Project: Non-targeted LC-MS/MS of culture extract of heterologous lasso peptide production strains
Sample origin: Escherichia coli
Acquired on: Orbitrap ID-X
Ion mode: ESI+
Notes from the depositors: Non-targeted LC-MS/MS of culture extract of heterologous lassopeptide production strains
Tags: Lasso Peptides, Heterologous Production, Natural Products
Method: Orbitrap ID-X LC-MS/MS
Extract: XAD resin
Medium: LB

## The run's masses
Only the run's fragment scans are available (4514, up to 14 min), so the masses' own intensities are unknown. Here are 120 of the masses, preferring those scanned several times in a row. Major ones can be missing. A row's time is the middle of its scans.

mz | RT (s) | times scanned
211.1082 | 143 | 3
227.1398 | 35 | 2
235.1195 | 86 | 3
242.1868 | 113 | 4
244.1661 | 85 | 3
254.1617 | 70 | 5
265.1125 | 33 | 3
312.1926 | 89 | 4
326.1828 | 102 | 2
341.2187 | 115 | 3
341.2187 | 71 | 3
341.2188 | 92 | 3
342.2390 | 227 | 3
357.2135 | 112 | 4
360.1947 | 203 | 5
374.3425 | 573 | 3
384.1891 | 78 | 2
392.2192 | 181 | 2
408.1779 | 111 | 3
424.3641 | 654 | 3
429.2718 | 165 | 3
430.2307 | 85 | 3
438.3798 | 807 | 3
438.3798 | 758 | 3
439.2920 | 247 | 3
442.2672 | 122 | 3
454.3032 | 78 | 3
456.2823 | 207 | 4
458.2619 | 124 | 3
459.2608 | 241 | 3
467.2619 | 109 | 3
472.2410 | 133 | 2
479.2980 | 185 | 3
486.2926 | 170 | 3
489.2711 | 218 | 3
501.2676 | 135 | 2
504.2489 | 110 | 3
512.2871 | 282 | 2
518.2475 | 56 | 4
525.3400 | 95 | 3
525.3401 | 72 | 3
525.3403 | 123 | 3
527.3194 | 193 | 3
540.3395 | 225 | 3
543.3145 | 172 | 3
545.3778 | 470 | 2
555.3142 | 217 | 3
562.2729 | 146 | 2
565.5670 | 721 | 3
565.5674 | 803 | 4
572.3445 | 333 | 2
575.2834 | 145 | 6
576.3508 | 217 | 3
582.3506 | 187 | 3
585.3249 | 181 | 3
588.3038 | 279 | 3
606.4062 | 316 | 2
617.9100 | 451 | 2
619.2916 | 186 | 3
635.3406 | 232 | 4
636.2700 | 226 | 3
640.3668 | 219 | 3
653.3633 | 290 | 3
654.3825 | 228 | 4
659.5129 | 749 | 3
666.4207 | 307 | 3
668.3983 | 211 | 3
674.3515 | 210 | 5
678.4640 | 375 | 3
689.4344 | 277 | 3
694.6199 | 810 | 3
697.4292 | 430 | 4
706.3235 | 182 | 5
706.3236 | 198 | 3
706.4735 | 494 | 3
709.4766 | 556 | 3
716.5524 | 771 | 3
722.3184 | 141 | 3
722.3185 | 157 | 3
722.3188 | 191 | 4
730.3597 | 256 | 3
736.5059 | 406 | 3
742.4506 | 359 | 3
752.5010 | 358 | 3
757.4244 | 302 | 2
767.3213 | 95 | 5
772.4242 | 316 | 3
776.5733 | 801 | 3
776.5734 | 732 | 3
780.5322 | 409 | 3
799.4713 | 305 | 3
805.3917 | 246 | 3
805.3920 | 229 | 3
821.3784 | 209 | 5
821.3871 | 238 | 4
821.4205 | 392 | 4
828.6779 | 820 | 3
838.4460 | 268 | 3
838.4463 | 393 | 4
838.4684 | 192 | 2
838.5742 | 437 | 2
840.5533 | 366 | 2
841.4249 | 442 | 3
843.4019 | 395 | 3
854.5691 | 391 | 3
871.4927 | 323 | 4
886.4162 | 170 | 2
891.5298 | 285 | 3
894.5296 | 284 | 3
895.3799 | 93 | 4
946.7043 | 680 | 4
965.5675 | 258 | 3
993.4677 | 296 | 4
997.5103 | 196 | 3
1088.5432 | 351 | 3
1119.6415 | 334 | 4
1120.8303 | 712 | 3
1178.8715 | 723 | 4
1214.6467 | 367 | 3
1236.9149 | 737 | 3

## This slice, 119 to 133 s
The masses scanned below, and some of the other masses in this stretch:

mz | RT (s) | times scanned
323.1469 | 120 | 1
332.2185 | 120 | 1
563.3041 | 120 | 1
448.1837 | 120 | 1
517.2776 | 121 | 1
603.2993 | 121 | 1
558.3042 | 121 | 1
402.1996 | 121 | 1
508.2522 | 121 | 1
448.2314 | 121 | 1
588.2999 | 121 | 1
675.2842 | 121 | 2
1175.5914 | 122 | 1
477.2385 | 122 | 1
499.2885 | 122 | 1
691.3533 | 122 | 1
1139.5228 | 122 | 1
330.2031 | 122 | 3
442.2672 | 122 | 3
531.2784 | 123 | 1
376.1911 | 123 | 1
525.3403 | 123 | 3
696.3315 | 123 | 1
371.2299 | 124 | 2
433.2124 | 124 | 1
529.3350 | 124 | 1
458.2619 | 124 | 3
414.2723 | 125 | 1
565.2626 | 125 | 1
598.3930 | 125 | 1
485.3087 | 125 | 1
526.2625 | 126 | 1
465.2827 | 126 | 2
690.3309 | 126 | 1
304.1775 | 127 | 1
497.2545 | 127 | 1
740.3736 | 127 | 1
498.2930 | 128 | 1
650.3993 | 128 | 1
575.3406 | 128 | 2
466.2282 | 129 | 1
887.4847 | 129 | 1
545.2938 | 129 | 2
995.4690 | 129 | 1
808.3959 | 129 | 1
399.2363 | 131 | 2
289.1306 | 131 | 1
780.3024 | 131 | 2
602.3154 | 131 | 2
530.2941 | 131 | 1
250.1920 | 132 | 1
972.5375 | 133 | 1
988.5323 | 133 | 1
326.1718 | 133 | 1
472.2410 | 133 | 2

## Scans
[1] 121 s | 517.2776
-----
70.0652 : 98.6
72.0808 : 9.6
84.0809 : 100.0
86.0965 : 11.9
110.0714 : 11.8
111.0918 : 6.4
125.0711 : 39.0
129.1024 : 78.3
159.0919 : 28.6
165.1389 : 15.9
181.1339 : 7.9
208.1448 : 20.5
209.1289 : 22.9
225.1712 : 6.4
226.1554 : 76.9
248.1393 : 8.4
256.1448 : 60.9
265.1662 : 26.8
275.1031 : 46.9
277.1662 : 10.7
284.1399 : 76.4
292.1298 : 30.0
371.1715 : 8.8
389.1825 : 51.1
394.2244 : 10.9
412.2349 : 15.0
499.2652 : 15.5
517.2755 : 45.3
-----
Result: Likely formula C25H36N6O6 ([M+H]+, ion C25H37N6O6+). Estimated probability 1.00. Class: Polypeptides.
Peak assignments: 70.0652 C4H8N+ | 72.0808 C4H10N+ | 84.0809 C5H10N+ | 86.0965 C5H12N+ | 110.0714 C5H8N3+ | 111.0918 C6H11N2+ | 125.0711 C6H9N2O+ | 129.1024 C6H13N2O+ | 159.0919 C10H11N2+ | 165.1389 C10H17N2+ | 181.1339 C10H17N2O+ | 208.1448 C11H18N3O+ | 209.1289 C11H17N2O2+ | 225.1712 C11H21N4O+ | 226.1554 C11H20N3O2+ | 248.1393 C13H18N3O2+ | 256.1448 C15H18N3O+ | 265.1662 C13H21N4O2+ | 277.1662 C14H21N4O2+ | 284.1399 C16H18N3O2+ | 292.1298 C14H18N3O4+ | 371.1715 C19H23N4O4+ loss of C6H14N2O2 | 389.1825 C19H25N4O5+ loss of C6H12N2O | 412.2349 C22H30N5O3+ loss of C3H7NO3 | 499.2652 C25H35N6O5+ loss of H2O | 517.2755 C25H37N6O6+ precursor
Chance of each structure for C25H36N6O6 [M+H]+: 0.10 NCCCCC(N)C(=O)N1CCCC1C(=O)NC(Cc1c[nH]c2ccccc12)C(=O)NC(CO)C(=O)O (in silico) | 0.90 not listed

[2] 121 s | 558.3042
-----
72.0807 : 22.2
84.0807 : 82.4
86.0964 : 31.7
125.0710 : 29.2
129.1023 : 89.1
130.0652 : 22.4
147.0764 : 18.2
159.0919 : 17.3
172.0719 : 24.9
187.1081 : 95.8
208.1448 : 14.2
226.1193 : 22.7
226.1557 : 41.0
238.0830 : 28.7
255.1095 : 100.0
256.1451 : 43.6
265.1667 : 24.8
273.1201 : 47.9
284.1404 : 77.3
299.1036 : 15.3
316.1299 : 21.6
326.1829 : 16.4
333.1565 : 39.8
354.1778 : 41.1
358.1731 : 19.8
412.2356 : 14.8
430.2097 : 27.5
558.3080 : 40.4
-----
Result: Likely formula C27H39N7O6 ([M+H]+, ion C27H40N7O6+). Estimated probability 0.99.
Peak assignments: 72.0807 C4H10N+ | 84.0807 C5H10N+ | 86.0964 C5H12N+ | 125.0710 C6H9N2O+ | 129.1023 C6H13N2O+ | 130.0652 C9H8N+ | 147.0764 C5H11N2O3+ | 159.0919 C10H11N2+ | 172.0719 C6H10N3O3+ | 187.1081 C8H15N2O3+ | 208.1448 C11H18N3O+ | 226.1193 C10H16N3O3+ | 226.1557 C11H20N3O2+ | 255.1095 C10H15N4O4+ | 256.1451 C15H18N3O+ | 265.1667 C13H21N4O2+ | 273.1201 C10H17N4O5+ | 284.1404 C16H18N3O2+ | 316.1299 C16H18N3O4+ | 326.1829 C14H24N5O4+ | 333.1565 C16H21N4O4+ | 354.1778 C15H24N5O5+ | 358.1731 C14H24N5O6+ | 412.2356 C22H30N5O3+ loss of C5H10N2O3 | 430.2097 C21H28N5O5+ loss of C6H12N2O | 558.3080 C27H40N7O6+ precursor
Chance of each structure for C27H39N7O6 [M+H]+: 0.10 NCCCCC(N)C(=O)N1CCCC1C(=O)NC(Cc1c[nH]c2ccccc12)C(=O)NC(CCC(N)=O)C(=O)O (in silico) | 0.90 not listed

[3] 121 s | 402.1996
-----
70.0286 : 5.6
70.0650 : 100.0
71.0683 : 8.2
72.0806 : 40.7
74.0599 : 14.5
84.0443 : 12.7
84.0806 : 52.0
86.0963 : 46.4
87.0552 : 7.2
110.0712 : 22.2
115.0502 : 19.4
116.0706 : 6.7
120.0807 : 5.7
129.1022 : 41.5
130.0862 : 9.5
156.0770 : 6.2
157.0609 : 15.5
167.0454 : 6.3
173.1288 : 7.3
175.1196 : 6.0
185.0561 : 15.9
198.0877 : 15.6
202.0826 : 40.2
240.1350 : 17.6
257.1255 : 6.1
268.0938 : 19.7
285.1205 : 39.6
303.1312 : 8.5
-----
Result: Fragments with one fitting formula: 173.1288 C8H17N2O2+, 157.0609 C6H9N2O3+, 156.0770 C6H10N3O2+, 130.0862 C6H12NO2+, 129.1022 C6H13N2O+, 120.0807 C8H10N+, 116.0706 C5H10NO2+, 115.0502 C4H7N2O2+, 110.0712 C5H8N3+, 87.0552 C3H7N2O+, 86.0963 C5H12N+, 84.0806 C5H10N+, 84.0443 C4H6NO+, 74.0599 C3H8NO+, 72.0806 C4H10N+, 70.0650 C4H8N+, 70.0286 C3H4NO+. Ranked ion formulas (unconfirmed): C16H28N5O7+ 0.09.

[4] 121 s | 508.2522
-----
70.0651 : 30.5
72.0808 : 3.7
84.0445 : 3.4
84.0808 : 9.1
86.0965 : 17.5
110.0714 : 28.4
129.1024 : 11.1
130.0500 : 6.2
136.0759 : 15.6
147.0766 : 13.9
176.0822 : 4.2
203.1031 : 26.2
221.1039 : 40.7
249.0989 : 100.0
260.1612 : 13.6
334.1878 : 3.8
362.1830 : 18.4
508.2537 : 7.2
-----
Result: Likely formula C22H33N7O7 ([M+H]+, ion C22H34N7O7+). Estimated probability 0.77.
Peak assignments: 70.0651 C4H8N+ | 84.0808 C5H10N+ | 86.0965 C5H12N+ | 110.0714 C5H8N3+ | 129.1024 C6H13N2O+ | 130.0500 C5H8NO3+ | 136.0759 C8H10NO+ | 147.0766 C5H11N2O3+ | 176.0822 C9H10N3O+ | 203.1031 C8H15N2O4+ | 221.1039 C10H13N4O2+ | 249.0989 C11H13N4O3+ | 362.1830 C17H24N5O4+ loss of C5H10N2O3 | 508.2537 C22H34N7O7+ precursor
Chance of each structure for C22H33N7O7 [M+H]+: 0.11 NCC(O)CCC(NC(=O)C1CCCN1C(=O)C(Cc1cnc[nH]1)NC(=O)C1CCC(=O)N1)C(=O)O (in silico) | 0.04 NCCCCC(NC(=O)C1CC(O)CN1C(=O)C(Cc1cnc[nH]1)NC(=O)C1CCC(=O)N1)C(=O)O (in silico) | 0.85 not listed

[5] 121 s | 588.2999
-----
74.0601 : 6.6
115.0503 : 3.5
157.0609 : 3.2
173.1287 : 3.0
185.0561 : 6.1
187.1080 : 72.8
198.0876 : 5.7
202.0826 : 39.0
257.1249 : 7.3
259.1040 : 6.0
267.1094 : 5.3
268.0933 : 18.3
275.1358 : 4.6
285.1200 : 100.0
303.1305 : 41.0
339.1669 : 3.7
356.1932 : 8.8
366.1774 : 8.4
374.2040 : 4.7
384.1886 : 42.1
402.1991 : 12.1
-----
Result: Likely formula C24H41N7O10 ([M+H]+, ion C24H42N7O10+). Estimated probability 0.97.
Peak assignments: 74.0601 C3H8NO+ | 185.0561 C7H9N2O4+ | 187.1080 C8H15N2O3+ | 198.0876 C8H12N3O3+ | 202.0826 C7H12N3O4+ | 257.1249 C10H17N4O4+ | 259.1040 C9H15N4O5+ | 267.1094 C11H15N4O4+ | 275.1358 C10H19N4O5+ | 285.1200 C11H17N4O5+ | 303.1305 C11H19N4O6+ | 384.1886 C16H26N5O6+ | 402.1991 C16H28N5O7+ loss of C8H14N2O3

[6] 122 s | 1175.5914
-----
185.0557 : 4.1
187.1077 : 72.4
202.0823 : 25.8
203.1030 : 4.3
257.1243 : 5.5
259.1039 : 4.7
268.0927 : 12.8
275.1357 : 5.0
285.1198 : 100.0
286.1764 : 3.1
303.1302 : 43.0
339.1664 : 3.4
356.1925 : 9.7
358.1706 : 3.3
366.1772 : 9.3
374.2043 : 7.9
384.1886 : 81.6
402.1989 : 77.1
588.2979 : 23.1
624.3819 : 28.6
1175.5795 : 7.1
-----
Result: Elutes with scan 5, and the two masses fit one molecule, C24H41N7O10, as [M+H]+ there and [2M+H]+ here. The ion is then C48H83N14O20+.
Peak assignments: 185.0557 C7H9N2O4+ | 187.1077 C8H15N2O3+ | 202.0823 C7H12N3O4+ | 203.1030 C8H15N2O4+ | 259.1039 C9H15N4O5+ | 268.0927 C11H14N3O5+ | 1175.5795 C48H83N14O20+ precursor

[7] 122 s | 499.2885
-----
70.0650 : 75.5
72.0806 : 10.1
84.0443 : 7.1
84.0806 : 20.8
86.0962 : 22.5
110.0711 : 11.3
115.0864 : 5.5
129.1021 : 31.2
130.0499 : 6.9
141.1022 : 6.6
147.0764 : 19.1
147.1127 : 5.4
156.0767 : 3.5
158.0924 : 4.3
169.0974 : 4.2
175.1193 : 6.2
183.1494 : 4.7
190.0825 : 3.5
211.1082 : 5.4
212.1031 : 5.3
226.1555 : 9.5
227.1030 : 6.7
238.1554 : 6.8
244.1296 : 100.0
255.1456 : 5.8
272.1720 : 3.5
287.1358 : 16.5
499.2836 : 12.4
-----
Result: Likely formula C22H38N6O7 ([M+H]+, ion C22H39N6O7+). Estimated probability 0.74.
Peak assignments: 70.0650 C4H8N+ | 72.0806 C4H10N+ | 84.0443 C4H6NO+ | 84.0806 C5H10N+ | 86.0962 C5H12N+ | 110.0711 C5H8N3+ | 115.0864 C5H11N2O+ | 129.1021 C6H13N2O+ | 130.0499 C5H8NO3+ | 141.1022 C7H13N2O+ | 147.0764 C5H11N2O3+ | 147.1127 C6H15N2O2+ | 158.0924 C6H12N3O2+ | 169.0974 C8H13N2O2+ | 175.1193 C6H15N4O2+ | 183.1494 C10H19N2O+ | 211.1082 C10H15N2O3+ | 212.1031 C9H14N3O3+ | 226.1555 C11H20N3O2+ | 227.1030 C10H15N2O4+ | 238.1554 C12H20N3O2+ | 244.1296 C10H18N3O4+ | 255.1456 C11H19N4O3+ | 287.1358 C11H19N4O5+ | 499.2836 C22H39N6O7+ precursor
Chance of each structure for C22H38N6O7 [M+H]+: 0.11 CC(NC(=O)C(NC(=O)CNC(=O)C(N)C(C)C)C(C)C)C(=O)N1CCCC1C(=O)NCC(=O)O | 0.04 CCC(C)C(N)C(=O)NC(C)C(=O)NC(C)C(=O)N1CCCC1C(=O)NC(CCC(N)=O)C(=O)O (in silico) | 0.03 CC(C)C(N)C(=O)NCC(=O)NC(C(=O)N1CCCC1C(=O)NC(CCC(N)=O)C(=O)O)C(C)C (in silico) | 0.82 not listed

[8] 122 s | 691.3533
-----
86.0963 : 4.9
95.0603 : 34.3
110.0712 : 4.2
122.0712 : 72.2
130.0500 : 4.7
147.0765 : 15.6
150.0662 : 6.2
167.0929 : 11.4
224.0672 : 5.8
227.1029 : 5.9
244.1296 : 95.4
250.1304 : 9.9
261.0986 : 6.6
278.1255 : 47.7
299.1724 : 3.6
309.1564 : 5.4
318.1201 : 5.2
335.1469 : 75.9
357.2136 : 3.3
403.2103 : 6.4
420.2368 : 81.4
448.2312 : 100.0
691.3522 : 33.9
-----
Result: Likely formula C30H46N10O9 ([M+H]+, ion C30H47N10O9+). Estimated probability 0.91.
Peak assignments: 86.0963 C5H12N+ | 95.0603 C5H7N2+ | 110.0712 C5H8N3+ | 122.0712 C6H8N3+ | 130.0500 C5H8NO3+ | 147.0765 C5H11N2O3+ | 150.0662 C7H8N3O+ | 167.0929 C7H11N4O+ | 227.1029 C10H15N2O4+ | 250.1304 C11H16N5O2+ | 261.0986 C12H13N4O3+ | 278.1255 C12H16N5O3+ | 691.3522 C30H47N10O9+ precursor

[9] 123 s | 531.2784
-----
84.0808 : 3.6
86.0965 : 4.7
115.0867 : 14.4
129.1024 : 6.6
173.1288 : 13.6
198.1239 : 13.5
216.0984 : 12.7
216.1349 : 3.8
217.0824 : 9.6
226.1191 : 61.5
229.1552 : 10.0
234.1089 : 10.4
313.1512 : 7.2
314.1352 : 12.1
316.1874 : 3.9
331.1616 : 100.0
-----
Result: Likely formula C22H38N6O9 ([M+H]+, ion C22H39N6O9+). Estimated probability 1.00.
Peak assignments: 86.0965 C5H12N+ | 115.0867 C5H11N2O+ | 129.1024 C6H13N2O+ | 173.1288 C8H17N2O2+ | 198.1239 C9H16N3O2+ | 216.0984 C8H14N3O4+ | 217.0824 C8H13N2O5+ | 226.1191 C10H16N3O3+ | 229.1552 C11H21N2O3+ | 234.1089 C8H16N3O5+ | 313.1512 C13H21N4O5+ | 314.1352 C13H20N3O6+ | 331.1616 C13H23N4O6+

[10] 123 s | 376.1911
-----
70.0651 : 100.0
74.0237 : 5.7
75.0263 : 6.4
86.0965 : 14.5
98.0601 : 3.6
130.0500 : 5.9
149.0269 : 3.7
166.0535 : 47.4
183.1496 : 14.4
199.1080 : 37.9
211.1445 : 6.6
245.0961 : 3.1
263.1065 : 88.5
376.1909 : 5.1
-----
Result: Likely formula C16H29N3O5S ([M+H]+, ion C16H30N3O5S+). Estimated probability 0.97.
Peak assignments: 70.0651 C4H8N+ | 74.0237 C2H4NO2+ | 75.0263 C3H7S+ | 86.0965 C5H12N+ | 130.0500 C5H8NO3+ | 166.0535 C5H12NO3S+ | 183.1496 C10H19N2O+ loss of C6H11NO4S | 199.1080 C9H15N2O3+ loss of C7H15NO2S | 211.1445 C11H19N2O2+ loss of C5H11NO3S | 263.1065 C10H19N2O4S+ loss of C6H11NO | 376.1909 C16H30N3O5S+ precursor
Chance of each structure for C16H29N3O5S [M+H]+: 0.14 CCC(C)C(N)C(=O)N1CCCC1C(=O)NC(CCS(C)=O)C(=O)O (in silico) | 0.06 CC(C)CC(N)C(=O)N1CCCC1C(=O)NC(CCS(C)=O)C(=O)O (in silico) | 0.80 not listed

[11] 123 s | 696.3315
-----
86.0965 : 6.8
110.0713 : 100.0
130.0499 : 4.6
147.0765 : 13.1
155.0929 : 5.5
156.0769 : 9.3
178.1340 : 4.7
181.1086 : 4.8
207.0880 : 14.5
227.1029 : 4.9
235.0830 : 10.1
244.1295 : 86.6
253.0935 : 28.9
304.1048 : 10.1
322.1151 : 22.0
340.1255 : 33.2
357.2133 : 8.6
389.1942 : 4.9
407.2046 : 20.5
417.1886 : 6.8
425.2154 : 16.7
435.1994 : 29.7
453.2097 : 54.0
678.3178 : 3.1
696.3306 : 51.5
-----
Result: Likely formula C29H45N9O11 ([M+H]+, ion C29H46N9O11+). Estimated probability 0.99.
Peak assignments: 86.0965 C5H12N+ | 110.0713 C5H8N3+ | 130.0499 C5H8NO3+ | 147.0765 C5H11N2O3+ | 155.0929 C6H11N4O+ | 156.0769 C6H10N3O2+ | 178.1340 C10H16N3+ | 181.1086 C8H13N4O+ | 207.0880 C9H11N4O2+ | 227.1029 C10H15N2O4+ | 235.0830 C10H11N4O3+ | 244.1295 C10H18N3O4+ | 389.1942 C18H25N6O4+ | 696.3306 C29H46N9O11+ precursor

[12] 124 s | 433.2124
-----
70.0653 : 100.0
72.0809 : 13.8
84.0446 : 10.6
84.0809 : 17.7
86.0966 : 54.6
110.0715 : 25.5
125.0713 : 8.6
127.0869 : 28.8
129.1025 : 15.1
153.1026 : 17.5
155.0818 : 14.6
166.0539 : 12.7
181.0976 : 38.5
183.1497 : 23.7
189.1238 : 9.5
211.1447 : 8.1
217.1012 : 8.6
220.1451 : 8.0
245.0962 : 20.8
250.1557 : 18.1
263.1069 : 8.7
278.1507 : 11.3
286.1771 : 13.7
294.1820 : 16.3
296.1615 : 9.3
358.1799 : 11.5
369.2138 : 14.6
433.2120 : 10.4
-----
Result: Likely formula C18H32N4O6S ([M+H]+, ion C18H33N4O6S+). Estimated probability 0.99.
Peak assignments: 70.0653 C4H8N+ | 72.0809 C4H10N+ | 84.0446 C4H6NO+ | 84.0809 C5H10N+ | 86.0966 C5H12N+ | 110.0715 C5H8N3+ | 125.0713 C6H9N2O+ | 127.0869 C6H11N2O+ | 129.1025 C6H13N2O+ | 153.1026 C8H13N2O+ | 155.0818 C7H11N2O2+ | 166.0539 C5H12NO3S+ | 181.0976 C9H13N2O2+ | 183.1497 C10H19N2O+ | 189.1238 C8H17N2O3+ | 211.1447 C11H19N2O2+ | 220.1451 C12H18N3O+ | 245.0962 C10H17N2O3S+ loss of C8H16N2O3 | 250.1557 C13H20N3O2+ loss of C5H13NO4S | 263.1069 C10H19N2O4S+ loss of C8H14N2O2 | 278.1507 C14H20N3O3+ | 286.1771 C13H24N3O4+ loss of C5H9NO2S | 294.1820 C15H24N3O3+ loss of C3H9NO3S | 296.1615 C14H22N3O4+ loss of C4H11NO2S | 358.1799 C16H28N3O4S+ loss of C2H5NO2 | 369.2138 C17H29N4O5+ loss of CH4OS | 433.2120 C18H33N4O6S+ precursor

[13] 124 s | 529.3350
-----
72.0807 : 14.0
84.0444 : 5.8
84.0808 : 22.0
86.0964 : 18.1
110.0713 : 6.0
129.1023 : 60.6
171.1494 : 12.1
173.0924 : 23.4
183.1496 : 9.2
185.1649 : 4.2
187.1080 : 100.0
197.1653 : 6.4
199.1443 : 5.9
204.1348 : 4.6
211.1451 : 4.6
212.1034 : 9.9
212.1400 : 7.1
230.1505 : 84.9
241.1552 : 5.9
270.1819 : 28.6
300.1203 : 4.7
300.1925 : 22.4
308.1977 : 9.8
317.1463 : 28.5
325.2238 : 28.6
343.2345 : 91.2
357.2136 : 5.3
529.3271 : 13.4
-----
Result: Likely formula C24H44N6O7 ([M+H]+, ion C24H45N6O7+). Estimated probability 0.99.
Peak assignments: 72.0807 C4H10N+ | 84.0444 C4H6NO+ | 84.0808 C5H10N+ | 86.0964 C5H12N+ | 110.0713 C5H8N3+ | 129.1023 C6H13N2O+ | 171.1494 C9H19N2O+ | 173.0924 C7H13N2O3+ | 183.1496 C10H19N2O+ | 185.1649 C10H21N2O+ | 187.1080 C8H15N2O3+ | 197.1653 C11H21N2O+ | 199.1443 C10H19N2O2+ | 204.1348 C8H18N3O3+ | 211.1451 C11H19N2O2+ | 212.1034 C9H14N3O3+ | 212.1400 C10H18N3O2+ | 230.1505 C10H20N3O3+ | 241.1552 C12H21N2O3+ | 270.1819 C13H24N3O3+ | 300.1925 C14H26N3O4+ | 308.1977 C16H26N3O3+ | 317.1463 C12H21N4O6+ | 343.2345 C16H31N4O4+ loss of C8H14N2O3 | 357.2136 C16H29N4O5+ loss of C8H16N2O2

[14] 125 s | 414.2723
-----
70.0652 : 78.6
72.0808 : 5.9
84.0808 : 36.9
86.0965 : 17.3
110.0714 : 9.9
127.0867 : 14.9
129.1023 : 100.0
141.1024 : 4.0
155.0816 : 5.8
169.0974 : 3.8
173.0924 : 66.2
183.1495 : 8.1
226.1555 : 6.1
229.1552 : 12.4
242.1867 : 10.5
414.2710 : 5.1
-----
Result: Likely formula C19H35N5O5 ([M+H]+, ion C19H36N5O5+). Estimated probability 0.99.
Peak assignments: 70.0652 C4H8N+ | 72.0808 C4H10N+ | 84.0808 C5H10N+ | 86.0965 C5H12N+ | 110.0714 C5H8N3+ | 127.0867 C6H11N2O+ | 129.1023 C6H13N2O+ | 155.0816 C7H11N2O2+ | 173.0924 C7H13N2O3+ | 183.1495 C10H19N2O+ | 226.1555 C11H20N3O2+ loss of C8H16N2O3 | 229.1552 C11H21N2O3+ loss of C8H15N3O2 | 242.1867 C12H24N3O2+ loss of C7H12N2O3 | 414.2710 C19H36N5O5+ precursor

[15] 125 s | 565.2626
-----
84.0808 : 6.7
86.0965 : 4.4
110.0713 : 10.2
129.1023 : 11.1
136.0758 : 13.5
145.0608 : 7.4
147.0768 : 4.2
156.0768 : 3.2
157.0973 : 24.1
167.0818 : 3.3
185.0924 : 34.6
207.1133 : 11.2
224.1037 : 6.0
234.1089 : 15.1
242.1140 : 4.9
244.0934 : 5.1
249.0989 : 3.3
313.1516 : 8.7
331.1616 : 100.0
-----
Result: Likely formula C25H36N6O9 ([M+H]+, ion C25H37N6O9+). Estimated probability 0.95.
Peak assignments: 84.0808 C5H10N+ | 86.0965 C5H12N+ | 110.0713 C5H8N3+ | 129.1023 C6H13N2O+ | 136.0758 C8H10NO+ | 145.0608 C5H9N2O3+ | 147.0768 C5H11N2O3+ | 157.0973 C7H13N2O2+ | 185.0924 C8H13N2O3+ | 207.1133 C11H15N2O2+ | 224.1037 C10H14N3O3+ | 234.1089 C8H16N3O5+ | 242.1140 C10H16N3O4+ | 244.0934 C9H14N3O5+ | 313.1516 C13H21N4O5+ | 331.1616 C13H23N4O6+
Chance of each structure for C25H36N6O9 [M+H]+: 0.10 CC(N)C(=O)NC(Cc1ccc(O)cc1)C(=O)N1CCCC1C(=O)NC(CO)C(=O)NCC(=O)NC(C)C(=O)O (in silico) | 0.03 CC(NC(=O)CNC(=O)C(CO)NC(=O)C1CCCN1C(=O)C(C)NC(=O)C(N)Cc1ccc(O)cc1)C(=O)O (in silico) | 0.87 not listed

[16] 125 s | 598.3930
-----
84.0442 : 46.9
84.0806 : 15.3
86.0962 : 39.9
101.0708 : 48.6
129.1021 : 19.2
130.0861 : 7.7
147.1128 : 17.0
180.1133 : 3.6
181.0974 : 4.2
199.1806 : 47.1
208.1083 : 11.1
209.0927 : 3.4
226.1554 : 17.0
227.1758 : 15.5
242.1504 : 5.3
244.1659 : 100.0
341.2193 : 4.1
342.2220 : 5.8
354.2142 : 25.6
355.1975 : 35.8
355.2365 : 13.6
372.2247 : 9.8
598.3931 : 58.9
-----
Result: Likely formula C28H51N7O7 ([M+H]+, ion C28H52N7O7+). Estimated probability 1.00.
Peak assignments: 84.0442 C4H6NO+ | 84.0806 C5H10N+ | 86.0962 C5H12N+ | 101.0708 C4H9N2O+ | 129.1021 C6H13N2O+ | 130.0861 C6H12NO2+ | 147.1128 C6H15N2O2+ | 181.0974 C9H13N2O2+ | 199.1806 C11H23N2O+ | 208.1083 C10H14N3O2+ | 226.1554 C11H20N3O2+ | 227.1758 C12H23N2O2+ | 242.1504 C11H20N3O3+ | 244.1659 C11H22N3O3+ | 341.2193 C16H29N4O4+ | 354.2142 C16H28N5O4+ | 355.1975 C16H27N4O5+ | 355.2365 C19H33NO5+• | 372.2247 C16H30N5O5+ | 598.3931 C28H52N7O7+ precursor

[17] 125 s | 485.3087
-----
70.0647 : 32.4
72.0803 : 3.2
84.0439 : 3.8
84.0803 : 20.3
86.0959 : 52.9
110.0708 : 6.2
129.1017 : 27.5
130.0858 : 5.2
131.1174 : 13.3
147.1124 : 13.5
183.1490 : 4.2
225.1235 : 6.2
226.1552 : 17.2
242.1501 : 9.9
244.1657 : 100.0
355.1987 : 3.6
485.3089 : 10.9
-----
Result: Likely formula C22H40N6O6 ([M+H]+, ion C22H41N6O6+). Estimated probability 0.97.
Peak assignments: 70.0647 C4H8N+ | 84.0803 C5H10N+ | 86.0959 C5H12N+ | 110.0708 C5H8N3+ | 129.1017 C6H13N2O+ | 130.0858 C6H12NO2+ | 131.1174 C6H15N2O+ | 147.1124 C6H15N2O2+ | 183.1490 C10H19N2O+ | 225.1235 C11H17N2O3+ | 226.1552 C11H20N3O2+ | 242.1501 C11H20N3O3+ | 244.1657 C11H22N3O3+ | 485.3089 C22H41N6O6+ precursor
Chance of each structure for C22H40N6O6 [M+H]+: 0.17 CCC(C)C(N)C(=O)NC(CCC(N)=O)C(=O)N1CCCC1C(=O)NC(CCCCN)C(=O)O (in silico) | 0.03 CC(C)CC(N)C(=O)NC(CCC(N)=O)C(=O)N1CCCC1C(=O)NC(CCCCN)C(=O)O (in silico) | 0.80 not listed

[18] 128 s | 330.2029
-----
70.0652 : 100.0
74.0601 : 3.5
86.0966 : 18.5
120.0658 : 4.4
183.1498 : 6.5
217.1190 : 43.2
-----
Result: Tentatively Ile-Pro-Thr, CCC(C)C(N)C(=O)N1CCCC1C(=O)NC(C(=O)O)C(C)O or a related isomer (C15H27N3O5, [M+H]+). Estimated probability 0.62. Class: Carboxylic acids and derivatives.
Peak assignments: 70.0652 C4H8N+ | 86.0966 C5H12N+ | 120.0658 C4H10NO3+ | 183.1498 C10H19N2O+ loss of C5H9NO4 | 217.1190 C9H17N2O4+ loss of C6H11NO

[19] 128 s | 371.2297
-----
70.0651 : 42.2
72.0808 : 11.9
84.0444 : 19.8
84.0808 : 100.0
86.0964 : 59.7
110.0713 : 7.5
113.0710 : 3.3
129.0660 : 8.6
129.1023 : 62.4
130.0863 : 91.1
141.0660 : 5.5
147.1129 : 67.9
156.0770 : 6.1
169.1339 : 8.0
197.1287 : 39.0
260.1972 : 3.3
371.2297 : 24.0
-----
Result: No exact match. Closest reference: PyroGlu-Pro-Lys, NCCCCC(NC(=O)C1CCCN1C(=O)C1CCC(=O)N1)C(=O)O ([M+H]+ 355.1976), shifted by +16.0313 (+CH4). 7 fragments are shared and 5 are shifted. Ion C17H31N4O5+, neutral C17H30N4O5. Treat the relationship as a lead only.
Peak assignments: 70.0651 C4H8N+ | 84.0444 C4H6NO+ | 84.0808 C5H10N+ | 86.0964 C5H12N+ | 129.1023 C6H13N2O+ | 130.0863 C6H12NO2+ | 147.1129 C6H15N2O2+ | 197.1287 C10H17N2O2+ loss of C7H14N2O3 | 260.1972 C12H26N3O3+ loss of C5H5NO2 | 371.2297 C17H31N4O5+ precursor

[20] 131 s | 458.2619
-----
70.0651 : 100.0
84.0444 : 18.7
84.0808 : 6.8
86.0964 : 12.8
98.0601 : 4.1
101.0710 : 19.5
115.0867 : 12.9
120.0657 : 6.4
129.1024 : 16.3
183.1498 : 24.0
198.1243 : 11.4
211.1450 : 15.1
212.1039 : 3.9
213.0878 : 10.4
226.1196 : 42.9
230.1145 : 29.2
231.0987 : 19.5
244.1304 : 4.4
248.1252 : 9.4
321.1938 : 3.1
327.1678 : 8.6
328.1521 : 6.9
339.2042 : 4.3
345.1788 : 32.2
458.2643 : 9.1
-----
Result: Likely formula C20H35N5O7 ([M+H]+, ion C20H36N5O7+). Estimated probability 1.00.
Peak assignments: 70.0651 C4H8N+ | 84.0444 C4H6NO+ | 84.0808 C5H10N+ | 86.0964 C5H12N+ | 98.0601 C5H8NO+ | 101.0710 C4H9N2O+ | 115.0867 C5H11N2O+ | 120.0657 C4H10NO3+ | 129.1024 C6H13N2O+ | 183.1498 C10H19N2O+ | 198.1243 C9H16N3O2+ | 211.1450 C11H19N2O2+ | 213.0878 C9H13N2O4+ | 226.1196 C10H16N3O3+ | 230.1145 C9H16N3O4+ | 231.0987 C9H15N2O5+ | 248.1252 C9H18N3O5+ | 458.2643 C20H36N5O7+ precursor

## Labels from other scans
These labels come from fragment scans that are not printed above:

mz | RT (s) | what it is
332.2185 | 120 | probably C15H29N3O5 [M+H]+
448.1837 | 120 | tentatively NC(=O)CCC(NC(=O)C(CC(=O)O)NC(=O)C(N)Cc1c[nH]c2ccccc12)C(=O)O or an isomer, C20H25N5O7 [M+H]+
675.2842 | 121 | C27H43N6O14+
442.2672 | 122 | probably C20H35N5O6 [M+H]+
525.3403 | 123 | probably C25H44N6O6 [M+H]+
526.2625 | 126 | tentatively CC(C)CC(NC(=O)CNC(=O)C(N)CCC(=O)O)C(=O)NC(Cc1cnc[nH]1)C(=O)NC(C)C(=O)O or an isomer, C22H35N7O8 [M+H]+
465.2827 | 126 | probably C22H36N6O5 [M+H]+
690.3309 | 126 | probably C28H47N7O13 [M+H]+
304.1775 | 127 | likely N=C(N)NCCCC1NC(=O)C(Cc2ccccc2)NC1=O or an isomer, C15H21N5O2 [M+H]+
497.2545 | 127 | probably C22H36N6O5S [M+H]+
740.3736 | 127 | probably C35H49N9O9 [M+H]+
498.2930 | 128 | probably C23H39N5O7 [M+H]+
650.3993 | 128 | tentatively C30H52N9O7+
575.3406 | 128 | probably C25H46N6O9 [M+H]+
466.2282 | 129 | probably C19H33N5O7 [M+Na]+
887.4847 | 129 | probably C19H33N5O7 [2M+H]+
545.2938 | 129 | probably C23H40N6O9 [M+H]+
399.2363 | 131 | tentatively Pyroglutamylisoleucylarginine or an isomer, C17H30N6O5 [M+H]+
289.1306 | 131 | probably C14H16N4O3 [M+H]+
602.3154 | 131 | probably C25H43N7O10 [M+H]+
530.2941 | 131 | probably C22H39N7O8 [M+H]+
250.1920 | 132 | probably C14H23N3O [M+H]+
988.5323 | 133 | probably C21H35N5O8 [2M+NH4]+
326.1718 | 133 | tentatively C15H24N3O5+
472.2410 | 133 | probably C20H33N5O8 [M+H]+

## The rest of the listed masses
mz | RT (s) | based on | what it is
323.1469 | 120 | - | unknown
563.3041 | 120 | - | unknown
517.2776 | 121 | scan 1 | probably C25H36N6O6 [M+H]+
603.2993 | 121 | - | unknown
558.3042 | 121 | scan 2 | probably C27H39N7O6 [M+H]+
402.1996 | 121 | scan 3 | unknown
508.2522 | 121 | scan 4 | probably C22H33N7O7 [M+H]+
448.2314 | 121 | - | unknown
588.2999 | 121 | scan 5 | probably C24H41N7O10 [M+H]+
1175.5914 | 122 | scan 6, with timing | probably [2M+H]+ of the molecule that gives 588.2999 (C24H41N7O10)
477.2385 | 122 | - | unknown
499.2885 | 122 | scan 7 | probably C22H38N6O7 [M+H]+
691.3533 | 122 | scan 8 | probably C30H46N10O9 [M+H]+
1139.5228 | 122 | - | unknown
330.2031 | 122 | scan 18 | tentatively Ile-Pro-Thr or an isomer, C15H27N3O5 [M+H]+
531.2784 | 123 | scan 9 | probably C22H38N6O9 [M+H]+
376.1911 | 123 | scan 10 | probably C16H29N3O5S [M+H]+
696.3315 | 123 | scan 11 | probably C29H45N9O11 [M+H]+
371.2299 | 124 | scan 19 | probably C17H30N4O5 [M+H]+
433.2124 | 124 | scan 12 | probably C18H32N4O6S [M+H]+
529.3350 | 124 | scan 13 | probably C24H44N6O7 [M+H]+
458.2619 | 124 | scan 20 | probably C20H35N5O7 [M+H]+
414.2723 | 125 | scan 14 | probably C19H35N5O5 [M+H]+
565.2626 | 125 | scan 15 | probably C25H36N6O9 [M+H]+
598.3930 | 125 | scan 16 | probably C28H51N7O7 [M+H]+
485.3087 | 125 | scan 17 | probably C22H40N6O6 [M+H]+
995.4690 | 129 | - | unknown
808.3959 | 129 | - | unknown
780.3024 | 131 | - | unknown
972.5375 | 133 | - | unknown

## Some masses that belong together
- At 121 s, 2 masses probably come from one molecule, C24H41N7O10: 588.2999 [M+H]+ and 1175.5914 [2M+H]+.